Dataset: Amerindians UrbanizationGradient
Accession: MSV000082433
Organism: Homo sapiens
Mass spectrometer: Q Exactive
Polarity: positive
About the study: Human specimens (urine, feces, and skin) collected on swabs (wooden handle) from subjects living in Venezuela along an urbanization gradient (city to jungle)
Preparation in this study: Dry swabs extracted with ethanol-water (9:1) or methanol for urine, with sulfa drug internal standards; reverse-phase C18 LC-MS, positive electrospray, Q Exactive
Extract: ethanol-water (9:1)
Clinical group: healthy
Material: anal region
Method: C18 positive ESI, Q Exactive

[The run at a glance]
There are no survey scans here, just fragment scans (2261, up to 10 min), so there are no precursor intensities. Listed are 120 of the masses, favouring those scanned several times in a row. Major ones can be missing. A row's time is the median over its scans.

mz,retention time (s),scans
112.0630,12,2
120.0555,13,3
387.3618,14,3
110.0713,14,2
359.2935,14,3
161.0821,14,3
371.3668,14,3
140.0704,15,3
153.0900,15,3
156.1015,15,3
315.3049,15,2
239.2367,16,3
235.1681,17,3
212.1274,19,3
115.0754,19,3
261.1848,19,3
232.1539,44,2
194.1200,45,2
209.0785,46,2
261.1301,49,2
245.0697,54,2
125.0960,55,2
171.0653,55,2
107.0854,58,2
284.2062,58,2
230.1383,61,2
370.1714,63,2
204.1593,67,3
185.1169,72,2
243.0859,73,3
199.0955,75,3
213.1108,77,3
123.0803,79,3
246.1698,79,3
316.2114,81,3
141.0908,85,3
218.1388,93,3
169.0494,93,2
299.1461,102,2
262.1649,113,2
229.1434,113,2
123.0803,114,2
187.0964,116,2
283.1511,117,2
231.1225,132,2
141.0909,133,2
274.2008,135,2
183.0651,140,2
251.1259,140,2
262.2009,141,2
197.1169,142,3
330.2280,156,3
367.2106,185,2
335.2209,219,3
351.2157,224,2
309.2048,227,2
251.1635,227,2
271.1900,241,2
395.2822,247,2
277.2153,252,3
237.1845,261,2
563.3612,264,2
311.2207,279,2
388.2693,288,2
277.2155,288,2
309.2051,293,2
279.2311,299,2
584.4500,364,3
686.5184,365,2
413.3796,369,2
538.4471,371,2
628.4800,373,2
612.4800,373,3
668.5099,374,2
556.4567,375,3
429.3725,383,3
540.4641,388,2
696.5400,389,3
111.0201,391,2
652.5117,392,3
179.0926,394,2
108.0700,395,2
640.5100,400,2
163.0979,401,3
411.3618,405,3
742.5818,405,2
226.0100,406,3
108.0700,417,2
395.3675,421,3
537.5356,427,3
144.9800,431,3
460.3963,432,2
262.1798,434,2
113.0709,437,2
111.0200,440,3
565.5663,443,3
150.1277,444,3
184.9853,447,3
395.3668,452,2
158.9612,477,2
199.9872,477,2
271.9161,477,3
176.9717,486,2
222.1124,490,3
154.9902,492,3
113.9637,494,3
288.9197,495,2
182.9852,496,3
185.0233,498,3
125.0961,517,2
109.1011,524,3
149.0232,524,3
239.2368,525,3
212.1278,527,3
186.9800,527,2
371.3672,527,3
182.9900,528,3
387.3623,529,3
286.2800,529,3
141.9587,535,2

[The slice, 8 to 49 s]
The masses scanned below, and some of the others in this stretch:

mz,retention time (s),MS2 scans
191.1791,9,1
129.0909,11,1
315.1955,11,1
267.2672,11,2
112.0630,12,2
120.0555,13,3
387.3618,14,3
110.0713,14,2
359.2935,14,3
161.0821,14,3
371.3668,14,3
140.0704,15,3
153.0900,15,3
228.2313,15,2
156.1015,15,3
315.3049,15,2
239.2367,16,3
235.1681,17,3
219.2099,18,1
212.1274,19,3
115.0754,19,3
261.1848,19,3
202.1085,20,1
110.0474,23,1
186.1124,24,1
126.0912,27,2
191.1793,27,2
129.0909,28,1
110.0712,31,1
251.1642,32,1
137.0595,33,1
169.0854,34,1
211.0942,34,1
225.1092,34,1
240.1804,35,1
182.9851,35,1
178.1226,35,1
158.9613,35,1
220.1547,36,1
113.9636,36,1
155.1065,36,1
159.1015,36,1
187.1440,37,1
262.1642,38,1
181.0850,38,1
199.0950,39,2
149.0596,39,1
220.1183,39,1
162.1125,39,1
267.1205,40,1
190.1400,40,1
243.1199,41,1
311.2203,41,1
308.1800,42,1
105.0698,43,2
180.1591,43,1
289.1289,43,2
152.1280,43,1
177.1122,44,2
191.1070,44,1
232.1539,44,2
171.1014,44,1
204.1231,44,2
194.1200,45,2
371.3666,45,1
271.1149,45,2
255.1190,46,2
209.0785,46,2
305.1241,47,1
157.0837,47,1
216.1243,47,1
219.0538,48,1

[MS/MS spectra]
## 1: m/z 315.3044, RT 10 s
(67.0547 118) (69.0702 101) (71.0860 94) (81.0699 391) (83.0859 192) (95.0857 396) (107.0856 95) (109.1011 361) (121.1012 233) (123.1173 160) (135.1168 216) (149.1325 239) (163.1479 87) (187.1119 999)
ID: By mass alone: 163.1479 C12H19+, 149.1325 C11H17+, 123.1173 C9H15+, 109.1011 C8H13+, 107.0856 C8H11+, 95.0857 C7H11+, 83.0859 C6H11+, 81.0699 C6H9+, 71.0860 C5H11+, 69.0702 C5H9+, 67.0547 C5H7+.

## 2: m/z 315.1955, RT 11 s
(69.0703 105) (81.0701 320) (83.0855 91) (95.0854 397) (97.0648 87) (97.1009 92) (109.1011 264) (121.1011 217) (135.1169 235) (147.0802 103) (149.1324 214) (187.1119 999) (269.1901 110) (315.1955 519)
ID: Ion formula C20H27O3+; adduct and structure open.
Peak assignments: 69.0703 C5H9+ | 81.0701 C6H9+ | 83.0855 C6H11+ | 95.0854 C7H11+ | 97.0648 C6H9O+ | 97.1009 C7H13+ | 109.1011 C8H13+ | 147.0802 C10H11O+ (loss of C10H16O2) | 149.1324 C11H17+ (loss of C9H10O3) | 187.1119 C13H15O+ (loss of C7H12O2) | 269.1901 C19H25O+ (loss of CH2O2) | 315.1955 C20H27O3+ (precursor)

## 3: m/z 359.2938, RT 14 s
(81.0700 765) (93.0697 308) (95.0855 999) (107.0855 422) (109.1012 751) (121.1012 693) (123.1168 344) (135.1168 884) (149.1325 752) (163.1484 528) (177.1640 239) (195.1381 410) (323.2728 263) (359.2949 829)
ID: C24H40O3, seen as [M+H-H2O]+. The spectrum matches Lithocholic acid, CC(CCC(=O)O)C1CCC2C3CCC4CC(O)CCC4(C)C3CCC12C (MSI level 2).
Peak assignments: 81.0700 C6H9+ | 93.0697 C7H9+ | 95.0855 C7H11+ | 107.0855 C8H11+ | 109.1012 C8H13+ | 123.1168 C9H15+ | 149.1325 C11H17+ | 163.1484 C12H19+ (loss of C12H20O2) | 177.1640 C13H21+ (loss of C11H18O2) | 195.1381 C12H19O2+ (loss of C12H20) | 323.2728 C24H35+ (loss of 2 H2O) | 359.2949 C24H39O2+ (precursor)

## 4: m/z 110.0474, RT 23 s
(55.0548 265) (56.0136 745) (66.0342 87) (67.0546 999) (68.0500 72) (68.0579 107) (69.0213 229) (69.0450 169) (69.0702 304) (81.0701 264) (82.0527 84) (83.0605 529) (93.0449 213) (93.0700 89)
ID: By mass alone: 93.0449 C5H5N2+, 69.0450 C3H5N2+, 68.0500 C4H6N+, 66.0342 C4H4N+, 56.0136 C2H2NO+.

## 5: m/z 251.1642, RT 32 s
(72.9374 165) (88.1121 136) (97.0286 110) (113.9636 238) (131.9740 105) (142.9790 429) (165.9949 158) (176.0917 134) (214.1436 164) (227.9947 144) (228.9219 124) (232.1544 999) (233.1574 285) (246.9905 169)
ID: Best ion formula, uncertain: C15H23O3+. Some main peaks are unassigned, so the spectrum may be mixed.

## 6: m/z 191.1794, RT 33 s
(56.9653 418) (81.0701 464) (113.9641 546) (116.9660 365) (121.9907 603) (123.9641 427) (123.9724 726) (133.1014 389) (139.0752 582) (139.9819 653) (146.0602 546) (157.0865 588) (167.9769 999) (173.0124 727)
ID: Ion formula C14H23+; adduct and structure open. A better scan would help confirm this. Some main peaks are unassigned, so the spectrum may be mixed.

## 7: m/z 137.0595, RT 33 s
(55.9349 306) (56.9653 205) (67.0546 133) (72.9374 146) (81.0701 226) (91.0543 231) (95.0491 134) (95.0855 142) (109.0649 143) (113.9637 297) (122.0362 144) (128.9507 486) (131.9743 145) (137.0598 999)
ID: Best ion formula, uncertain: C8H9O2+.

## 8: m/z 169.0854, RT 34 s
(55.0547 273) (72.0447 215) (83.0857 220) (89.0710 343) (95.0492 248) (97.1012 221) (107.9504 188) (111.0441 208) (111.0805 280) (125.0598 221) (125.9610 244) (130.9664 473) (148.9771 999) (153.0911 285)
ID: Best ion formula, uncertain: C9H13O3+.
Peak assignments: 55.0547 C4H7+ (loss of C5H6O3) | 83.0857 C6H11+ (loss of C3H2O3) | 95.0492 C6H7O+ (loss of C3H6O2) | 97.1012 C7H13+ (loss of C2O3) | 111.0441 C6H7O2+ (loss of C3H6O) | 111.0805 C7H11O+ (loss of C2H2O2) | 125.0598 C7H9O2+ (loss of C2H4O)

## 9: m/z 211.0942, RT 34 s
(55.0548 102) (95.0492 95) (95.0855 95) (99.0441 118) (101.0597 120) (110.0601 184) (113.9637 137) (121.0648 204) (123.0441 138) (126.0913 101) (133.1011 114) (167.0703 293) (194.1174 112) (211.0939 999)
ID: Ion formula C9H16NaO4+; adduct and structure open. Another ion of the same compound would help confirm this.
Peak assignments: 55.0548 C4H7+ (loss of C5H9NaO4) | 95.0492 C6H7O+ | 95.0855 C7H11+ (loss of C2H5NaO4) | 99.0441 C5H7O2+ (loss of C4H9NaO2) | 101.0597 C5H9O2+ (loss of C4H7NaO2) | 121.0648 C8H9O+ | 123.0441 C7H7O2+ | 211.0939 C9H16NaO4+ (precursor)

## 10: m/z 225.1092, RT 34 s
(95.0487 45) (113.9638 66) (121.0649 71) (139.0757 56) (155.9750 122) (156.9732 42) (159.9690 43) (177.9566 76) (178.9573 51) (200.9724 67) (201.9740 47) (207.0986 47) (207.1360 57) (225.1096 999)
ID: Best ion formula, uncertain: C10H18NaO4+. A better scan would help confirm this.
Peak assignments: 95.0487 C6H7O+ | 121.0649 C8H9O+ | 139.0757 C8H11O2+ | 207.0986 C10H16NaO3+ (loss of H2O) | 225.1096 C10H18NaO4+ (precursor)

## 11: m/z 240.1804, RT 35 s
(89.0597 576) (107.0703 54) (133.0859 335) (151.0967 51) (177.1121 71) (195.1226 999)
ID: Likely 3,6,9,12-Tetraoxatetradecan-1-ol, CCOCCOCCOCCOCCO (C10H22O5, [M+NH4]+). Class: Organooxygen compounds.
Peak assignments: 89.0597 C4H9O2+ | 107.0703 C4H11O3+ (loss of C6H15NO2) | 151.0967 C6H15O4+ (loss of C4H11NO) | 177.1121 C8H17O4+ | 195.1226 C8H19O5+ (loss of C2H7N)
Candidates for C10H22O5 [M+NH4]+, with the chance of each: 3,6,9,12-Tetraoxatetradecan-1-ol, CCOCCOCCOCCOCCO (72%) | none of these (28%)

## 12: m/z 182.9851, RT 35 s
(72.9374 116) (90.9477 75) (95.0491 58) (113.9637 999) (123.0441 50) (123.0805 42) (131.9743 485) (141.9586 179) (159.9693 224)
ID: Likely inorganic or metal-containing ion.

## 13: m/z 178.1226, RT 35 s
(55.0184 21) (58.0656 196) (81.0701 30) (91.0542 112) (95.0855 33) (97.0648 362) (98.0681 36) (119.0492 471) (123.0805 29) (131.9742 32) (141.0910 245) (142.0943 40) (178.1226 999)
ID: [M]+ of C11H16NO; best candidate, uncertain: trimethyl(phenacyl)azanium, C[N+](C)(C)CC(=O)c1ccccc1.
Peak assignments: 55.0184 C3H3O+ (loss of C8H13N) | 58.0656 C3H8N+ (loss of C8H8O) | 81.0701 C6H9+ (loss of C5H7NO) | 91.0542 C7H7+ (loss of C4H9NO) | 95.0855 C7H11+ (loss of C4H5NO) | 97.0648 C6H9O+ (loss of C5H7N) | 119.0492 C8H7O+ (loss of C3H9N) | 178.1226 C11H16NO+ (precursor)
Candidates for C11H16NO [M]+, with the chance of each: trimethyl(phenacyl)azanium, C[N+](C)(C)CC(=O)c1ccccc1 (69%) | none of these (31%)

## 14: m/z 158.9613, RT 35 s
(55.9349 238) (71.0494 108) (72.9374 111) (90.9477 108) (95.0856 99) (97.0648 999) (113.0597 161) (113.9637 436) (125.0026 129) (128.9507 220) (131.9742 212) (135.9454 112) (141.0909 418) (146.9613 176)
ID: Likely iron adduct ion: FeC3H5NO3+.

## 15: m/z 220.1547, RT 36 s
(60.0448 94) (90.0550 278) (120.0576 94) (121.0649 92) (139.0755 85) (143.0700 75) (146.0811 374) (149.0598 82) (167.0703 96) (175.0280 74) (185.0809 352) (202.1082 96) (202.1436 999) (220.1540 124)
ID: [M+H]+ of C10H21NO4; best candidate, uncertain: Miglustat, CCCCN1CC(O)C(O)C(O)C1CO. Class: Piperidines.
Peak assignments: 60.0448 C2H6NO+ (loss of C8H16O3) | 90.0550 C3H8NO2+ (loss of C7H14O2) | 121.0649 C8H9O+ | 139.0755 C8H11O2+ | 143.0700 C7H11O3+ | 146.0811 C6H12NO3+ (loss of C4H10O) | 202.1436 C10H20NO3+ (loss of H2O) | 220.1540 C10H22NO4+ (precursor)
Candidates for C10H21NO4 [M+H]+, with the chance of each: Miglustat, CCCCN1CC(O)C(O)C(O)C1CO (58%) | 2-(hydroxymethyl)-5-(1-hydroxypentyl)pyrrolidine-3,4-diol, CCCCC(O)C1NC(CO)C(O)C1O (8%) | 2-butyl-6-(hydroxymethyl)piperidine-3,4,5-triol, CCCCC1NC(CO)C(O)C(O)C1O (5%) | none of these (29%)

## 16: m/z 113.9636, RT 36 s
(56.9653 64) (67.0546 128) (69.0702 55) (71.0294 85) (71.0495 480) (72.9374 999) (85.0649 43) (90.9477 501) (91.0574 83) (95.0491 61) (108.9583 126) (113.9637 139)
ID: Not annotated.

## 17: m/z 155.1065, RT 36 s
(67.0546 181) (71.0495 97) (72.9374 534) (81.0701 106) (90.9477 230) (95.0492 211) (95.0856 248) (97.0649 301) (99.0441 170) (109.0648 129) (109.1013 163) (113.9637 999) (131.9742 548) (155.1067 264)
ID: Likely formula C9H14O2 ([M+H]+, ion C9H15O2+). Some main peaks are unassigned, so the spectrum may be mixed.

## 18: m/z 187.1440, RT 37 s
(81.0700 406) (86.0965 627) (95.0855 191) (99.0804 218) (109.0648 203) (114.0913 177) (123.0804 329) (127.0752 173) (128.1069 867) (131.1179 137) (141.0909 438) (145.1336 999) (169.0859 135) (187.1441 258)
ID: Likely N-(5-acetamidopentyl)acetamide, CC(=O)NCCCCCNC(C)=O (C9H18N2O2, [M+H]+).
Peak assignments: 81.0700 C6H9+ (loss of C3H10N2O2) | 86.0965 C5H12N+ (loss of C4H7NO2) | 95.0855 C7H11+ (loss of C2H8N2O2) | 99.0804 C6H11O+ (loss of C3H8N2O) | 109.0648 C7H9O+ | 114.0913 C6H12NO+ (loss of C3H7NO) | 127.0752 C7H11O2+ (loss of C2H8N2) | 128.1069 C7H14NO+ (loss of C2H5NO) | 131.1179 C6H15N2O+ (loss of C3H4O) | 141.0909 C8H13O2+ (loss of CH6N2) | 145.1336 C7H17N2O+ (loss of C2H2O) | 187.1441 C9H19N2O2+ (precursor)
Candidates for C9H18N2O2 [M+H]+, with the chance of each: N-(5-acetamidopentyl)acetamide, CC(=O)NCCCCCNC(C)=O (75%) | none of these (25%)

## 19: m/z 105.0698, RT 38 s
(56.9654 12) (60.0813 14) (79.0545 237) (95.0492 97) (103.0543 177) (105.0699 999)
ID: Ion formula C8H9+; adduct and structure open.

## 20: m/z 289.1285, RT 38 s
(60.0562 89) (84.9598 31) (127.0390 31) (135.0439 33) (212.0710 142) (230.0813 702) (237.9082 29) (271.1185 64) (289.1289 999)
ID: Best ion formula, uncertain: C14H17N4O3+.
Peak assignments: 127.0390 C6H7O3+ (loss of C8H10N4) | 135.0439 C8H7O2+ (loss of C6H10N4O) | 212.0710 C13H10NO2+ (loss of CH7N3O) | 230.0813 C13H12NO3+ (loss of CH5N3) | 271.1185 C14H15N4O2+ (loss of H2O) | 289.1289 C14H17N4O3+ (precursor)

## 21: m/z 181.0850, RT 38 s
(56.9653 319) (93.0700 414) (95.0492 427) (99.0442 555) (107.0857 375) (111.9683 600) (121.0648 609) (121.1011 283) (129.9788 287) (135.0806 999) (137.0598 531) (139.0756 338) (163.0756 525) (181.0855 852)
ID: Likely formula C10H12O3 ([M+H]+, ion C10H13O3+).
Peak assignments: 93.0700 C7H9+ (loss of C3H4O3) | 95.0492 C6H7O+ (loss of C4H6O2) | 99.0442 C5H7O2+ (loss of C5H6O) | 107.0857 C8H11+ (loss of C2H2O3) | 121.0648 C8H9O+ (loss of C2H4O2) | 135.0806 C9H11O+ (loss of CH2O2) | 137.0598 C8H9O2+ (loss of C2H4O) | 139.0756 C8H11O2+ (loss of C2H2O) | 163.0756 C10H11O2+ (loss of H2O) | 181.0855 C10H13O3+ (precursor)

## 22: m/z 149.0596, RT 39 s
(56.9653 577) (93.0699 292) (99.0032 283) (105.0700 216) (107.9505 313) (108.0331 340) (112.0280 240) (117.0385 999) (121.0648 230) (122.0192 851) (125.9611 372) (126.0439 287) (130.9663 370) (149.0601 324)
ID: Best ion formula, uncertain: C9H9O2+. Some main peaks are unassigned, so the spectrum may be mixed.

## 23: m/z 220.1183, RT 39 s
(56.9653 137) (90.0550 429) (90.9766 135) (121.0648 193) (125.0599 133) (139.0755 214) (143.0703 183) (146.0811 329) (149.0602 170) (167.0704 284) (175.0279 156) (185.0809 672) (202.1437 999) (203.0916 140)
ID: Likely formula C9H17NO5 ([M+H]+, ion C9H18NO5+).
Peak assignments: 90.0550 C3H8NO2+ (loss of C6H10O3) | 121.0648 C8H9O+ | 125.0599 C7H9O2+ | 139.0755 C8H11O2+ | 143.0703 C7H11O3+ (loss of C2H7NO2) | 146.0811 C6H12NO3+ (loss of C3H6O2) | 149.0602 C9H9O2+ | 167.0704 C9H11O3+ (loss of 2 H2O + NH3) | 185.0809 C9H13O4+ (loss of H2O + NH3) | 203.0916 C9H15O5+ (loss of NH3)
Candidates for C9H17NO5 [M+H]+, with the chance of each: pantothenic acid, CC(C)(CO)C(O)C(=O)NCCC(=O)O (14%) | none of these (86%)

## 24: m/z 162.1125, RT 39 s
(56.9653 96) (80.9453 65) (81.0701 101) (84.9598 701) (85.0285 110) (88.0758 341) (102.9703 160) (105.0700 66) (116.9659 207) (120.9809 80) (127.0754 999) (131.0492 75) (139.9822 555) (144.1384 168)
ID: Ion formula C7H16NO3+; adduct and structure open.

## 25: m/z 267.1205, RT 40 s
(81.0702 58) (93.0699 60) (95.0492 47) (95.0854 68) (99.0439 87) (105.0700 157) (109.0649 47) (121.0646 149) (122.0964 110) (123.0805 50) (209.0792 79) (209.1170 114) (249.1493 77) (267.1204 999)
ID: Best ion formula, uncertain: C12H20NaO5+. A better scan would help confirm this.
Peak assignments: 81.0702 C6H9+ (loss of C6H11NaO5) | 93.0699 C7H9+ (loss of C5H11NaO5) | 95.0492 C6H7O+ (loss of C6H13NaO4) | 95.0854 C7H11+ (loss of C5H9NaO5) | 99.0439 C5H7O2+ (loss of C7H13NaO3) | 105.0700 C8H9+ | 109.0649 C7H9O+ (loss of C5H11NaO4) | 121.0646 C8H9O+ | 209.0792 C9H14NaO4+ (loss of C3H6O) | 209.1170 C12H17O3+ | 267.1204 C12H20NaO5+ (precursor)

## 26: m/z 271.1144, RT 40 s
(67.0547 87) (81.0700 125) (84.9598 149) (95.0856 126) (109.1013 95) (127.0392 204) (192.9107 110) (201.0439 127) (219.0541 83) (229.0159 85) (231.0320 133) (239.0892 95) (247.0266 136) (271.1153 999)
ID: Likely formula C11H20O6 ([M+Na]+, ion C11H20NaO6+).
Peak assignments: 67.0547 C5H7+ | 81.0700 C6H9+ (loss of C5H11NaO6) | 95.0856 C7H11+ (loss of C4H9NaO6) | 109.1013 C8H13+ (loss of C3H7NaO6) | 127.0392 C6H7O3+ | 239.0892 C10H16NaO5+ (loss of CH4O) | 271.1153 C11H20NaO6+ (precursor)

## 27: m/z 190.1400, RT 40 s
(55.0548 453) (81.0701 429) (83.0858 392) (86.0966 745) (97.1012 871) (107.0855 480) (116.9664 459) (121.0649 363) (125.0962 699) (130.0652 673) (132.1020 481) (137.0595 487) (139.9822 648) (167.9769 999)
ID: Unknown.

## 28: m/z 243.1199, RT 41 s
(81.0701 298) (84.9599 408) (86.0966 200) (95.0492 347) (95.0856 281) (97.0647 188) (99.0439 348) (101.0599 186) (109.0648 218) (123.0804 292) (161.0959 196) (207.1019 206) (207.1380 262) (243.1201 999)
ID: By mass alone: 101.0599 C5H9O2+, 86.0966 C5H12N+, 81.0701 C6H9+. Possible markers: 86.0966 (leucine or isoleucine immonium).

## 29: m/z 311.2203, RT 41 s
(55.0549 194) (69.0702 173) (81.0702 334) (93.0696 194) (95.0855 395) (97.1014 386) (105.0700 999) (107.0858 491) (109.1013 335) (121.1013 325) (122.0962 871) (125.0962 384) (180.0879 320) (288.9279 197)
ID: Best ion formula, uncertain: C18H31O4+.
Peak assignments: 55.0549 C4H7+ | 69.0702 C5H9+ | 81.0702 C6H9+ | 93.0696 C7H9+ | 95.0855 C7H11+ | 97.1014 C7H13+ | 105.0700 C8H9+ | 107.0858 C8H11+ | 109.1013 C8H13+

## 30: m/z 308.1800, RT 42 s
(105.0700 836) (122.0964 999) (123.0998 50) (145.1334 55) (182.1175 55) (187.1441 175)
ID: By mass alone: 122.0964 C8H12N+, 105.0700 C8H9+.

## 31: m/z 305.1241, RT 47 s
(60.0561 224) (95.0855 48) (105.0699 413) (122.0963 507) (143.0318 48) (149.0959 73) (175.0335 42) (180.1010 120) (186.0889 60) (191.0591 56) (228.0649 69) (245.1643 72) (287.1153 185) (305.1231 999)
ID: Best ion formula, uncertain: C14H17N4O4+.
Peak assignments: 95.0855 C7H11+ | 105.0699 C8H9+ | 122.0963 C8H12N+ (loss of C6H5N3O4) | 149.0959 C10H13O+ (loss of C4H4N4O3) | 180.1010 C10H14NO2+ (loss of C4H3N3O2) | 228.0649 C13H10NO3+ (loss of CH7N3O) | 287.1153 C14H15N4O3+ (loss of H2O) | 305.1231 C14H17N4O4+ (precursor)
Candidates for C14H16N4O4 [M+H]+, with the chance of each: CC=C(C)C=C(C)C=NNc1ccc([N+](=O)[O-])cc1[N+](=O)[O-] (10%) | none of these (90%)

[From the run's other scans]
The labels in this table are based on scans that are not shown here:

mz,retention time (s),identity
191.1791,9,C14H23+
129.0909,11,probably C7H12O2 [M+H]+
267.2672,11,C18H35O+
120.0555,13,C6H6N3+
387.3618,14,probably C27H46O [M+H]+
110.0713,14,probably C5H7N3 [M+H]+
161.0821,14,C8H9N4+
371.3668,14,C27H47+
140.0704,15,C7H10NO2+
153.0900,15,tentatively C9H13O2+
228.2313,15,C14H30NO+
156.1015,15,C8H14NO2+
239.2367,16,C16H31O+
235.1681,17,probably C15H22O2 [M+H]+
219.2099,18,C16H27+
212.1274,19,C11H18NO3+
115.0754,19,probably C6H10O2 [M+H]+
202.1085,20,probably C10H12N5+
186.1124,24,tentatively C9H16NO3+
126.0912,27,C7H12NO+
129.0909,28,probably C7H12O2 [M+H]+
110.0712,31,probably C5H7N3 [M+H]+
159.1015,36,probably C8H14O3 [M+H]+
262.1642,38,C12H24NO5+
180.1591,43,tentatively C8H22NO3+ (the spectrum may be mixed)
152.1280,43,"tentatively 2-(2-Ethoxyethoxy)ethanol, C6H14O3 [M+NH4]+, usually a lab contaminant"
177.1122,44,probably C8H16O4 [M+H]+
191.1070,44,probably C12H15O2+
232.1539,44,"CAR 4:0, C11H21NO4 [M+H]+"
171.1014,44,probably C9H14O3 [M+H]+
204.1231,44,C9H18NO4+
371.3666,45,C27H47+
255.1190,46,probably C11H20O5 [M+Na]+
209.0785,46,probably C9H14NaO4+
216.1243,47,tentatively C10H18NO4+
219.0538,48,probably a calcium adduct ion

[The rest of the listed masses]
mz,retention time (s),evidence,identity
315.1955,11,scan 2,C20H27O3+
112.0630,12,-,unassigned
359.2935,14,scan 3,"putatively Lithocholic acid, C24H40O3 [M+H-H2O]+"
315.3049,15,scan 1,unassigned
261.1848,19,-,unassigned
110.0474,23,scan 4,unassigned
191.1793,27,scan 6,probably C14H23+ (the spectrum may be mixed)
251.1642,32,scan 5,tentatively C15H23O3+ (the spectrum may be mixed)
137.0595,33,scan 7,tentatively C8H9O2+
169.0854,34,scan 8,tentatively C9H13O3+
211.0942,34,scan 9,probably C9H16NaO4+
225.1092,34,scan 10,tentatively C10H18NaO4+
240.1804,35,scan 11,"likely 3,6,9,12-Tetraoxatetradecan-1-ol, C10H22O5 [M+NH4]+, usually a lab contaminant"
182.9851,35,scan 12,probably an inorganic or metal-containing ion
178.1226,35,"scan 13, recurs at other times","tentatively trimethyl(phenacyl)azanium, C11H16NO [M]+ (perhaps background, or a peak's tail)"
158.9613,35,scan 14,probably an iron adduct ion
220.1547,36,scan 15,"tentatively Miglustat, C10H21NO4 [M+H]+"
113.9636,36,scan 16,unassigned
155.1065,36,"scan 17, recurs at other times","probably C9H14O2 [M+H]+ (the spectrum may be mixed) (perhaps background, or a peak's tail)"
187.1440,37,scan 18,"likely N-(5-acetamidopentyl)acetamide, C9H18N2O2 [M+H]+"
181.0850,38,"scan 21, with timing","probably C10H12O3 [M+H]+, though it may just be [M+Na]+ of the molecule that gives 159.1015 (C8H14O3)"
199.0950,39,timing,probably [M+Na]+ of the molecule that gives 177.1122 (C8H16O4)
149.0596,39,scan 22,tentatively C9H9O2+ (the spectrum may be mixed)
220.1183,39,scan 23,probably C9H17NO5 [M+H]+
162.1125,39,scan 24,probably C7H16NO3+
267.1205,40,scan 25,tentatively C12H20NaO5+
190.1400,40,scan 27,unassigned
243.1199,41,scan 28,unassigned
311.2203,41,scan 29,tentatively C18H31O4+
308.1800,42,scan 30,unassigned
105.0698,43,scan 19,probably C8H9+
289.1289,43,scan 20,tentatively C14H17N4O3+
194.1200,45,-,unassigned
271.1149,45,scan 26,probably C11H20O6 [M+Na]+
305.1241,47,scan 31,tentatively C14H17N4O4+
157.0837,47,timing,"probably [M+Na]+ of the molecule that gives 152.1280 (tentatively 2-(2-Ethoxyethoxy)ethanol), usually a lab contaminant"

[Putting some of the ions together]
- At 43 s, 2 masses probably come from one molecule, tentatively 2-(2-Ethoxyethoxy)ethanol (C6H14O3), usually a lab contaminant: 152.1280 [M+NH4]+ and 157.0837 [M+Na]+.
- At 44 s, 2 masses probably come from one molecule, C8H16O4: 177.1122 [M+H]+ and 199.0950 [M+Na]+.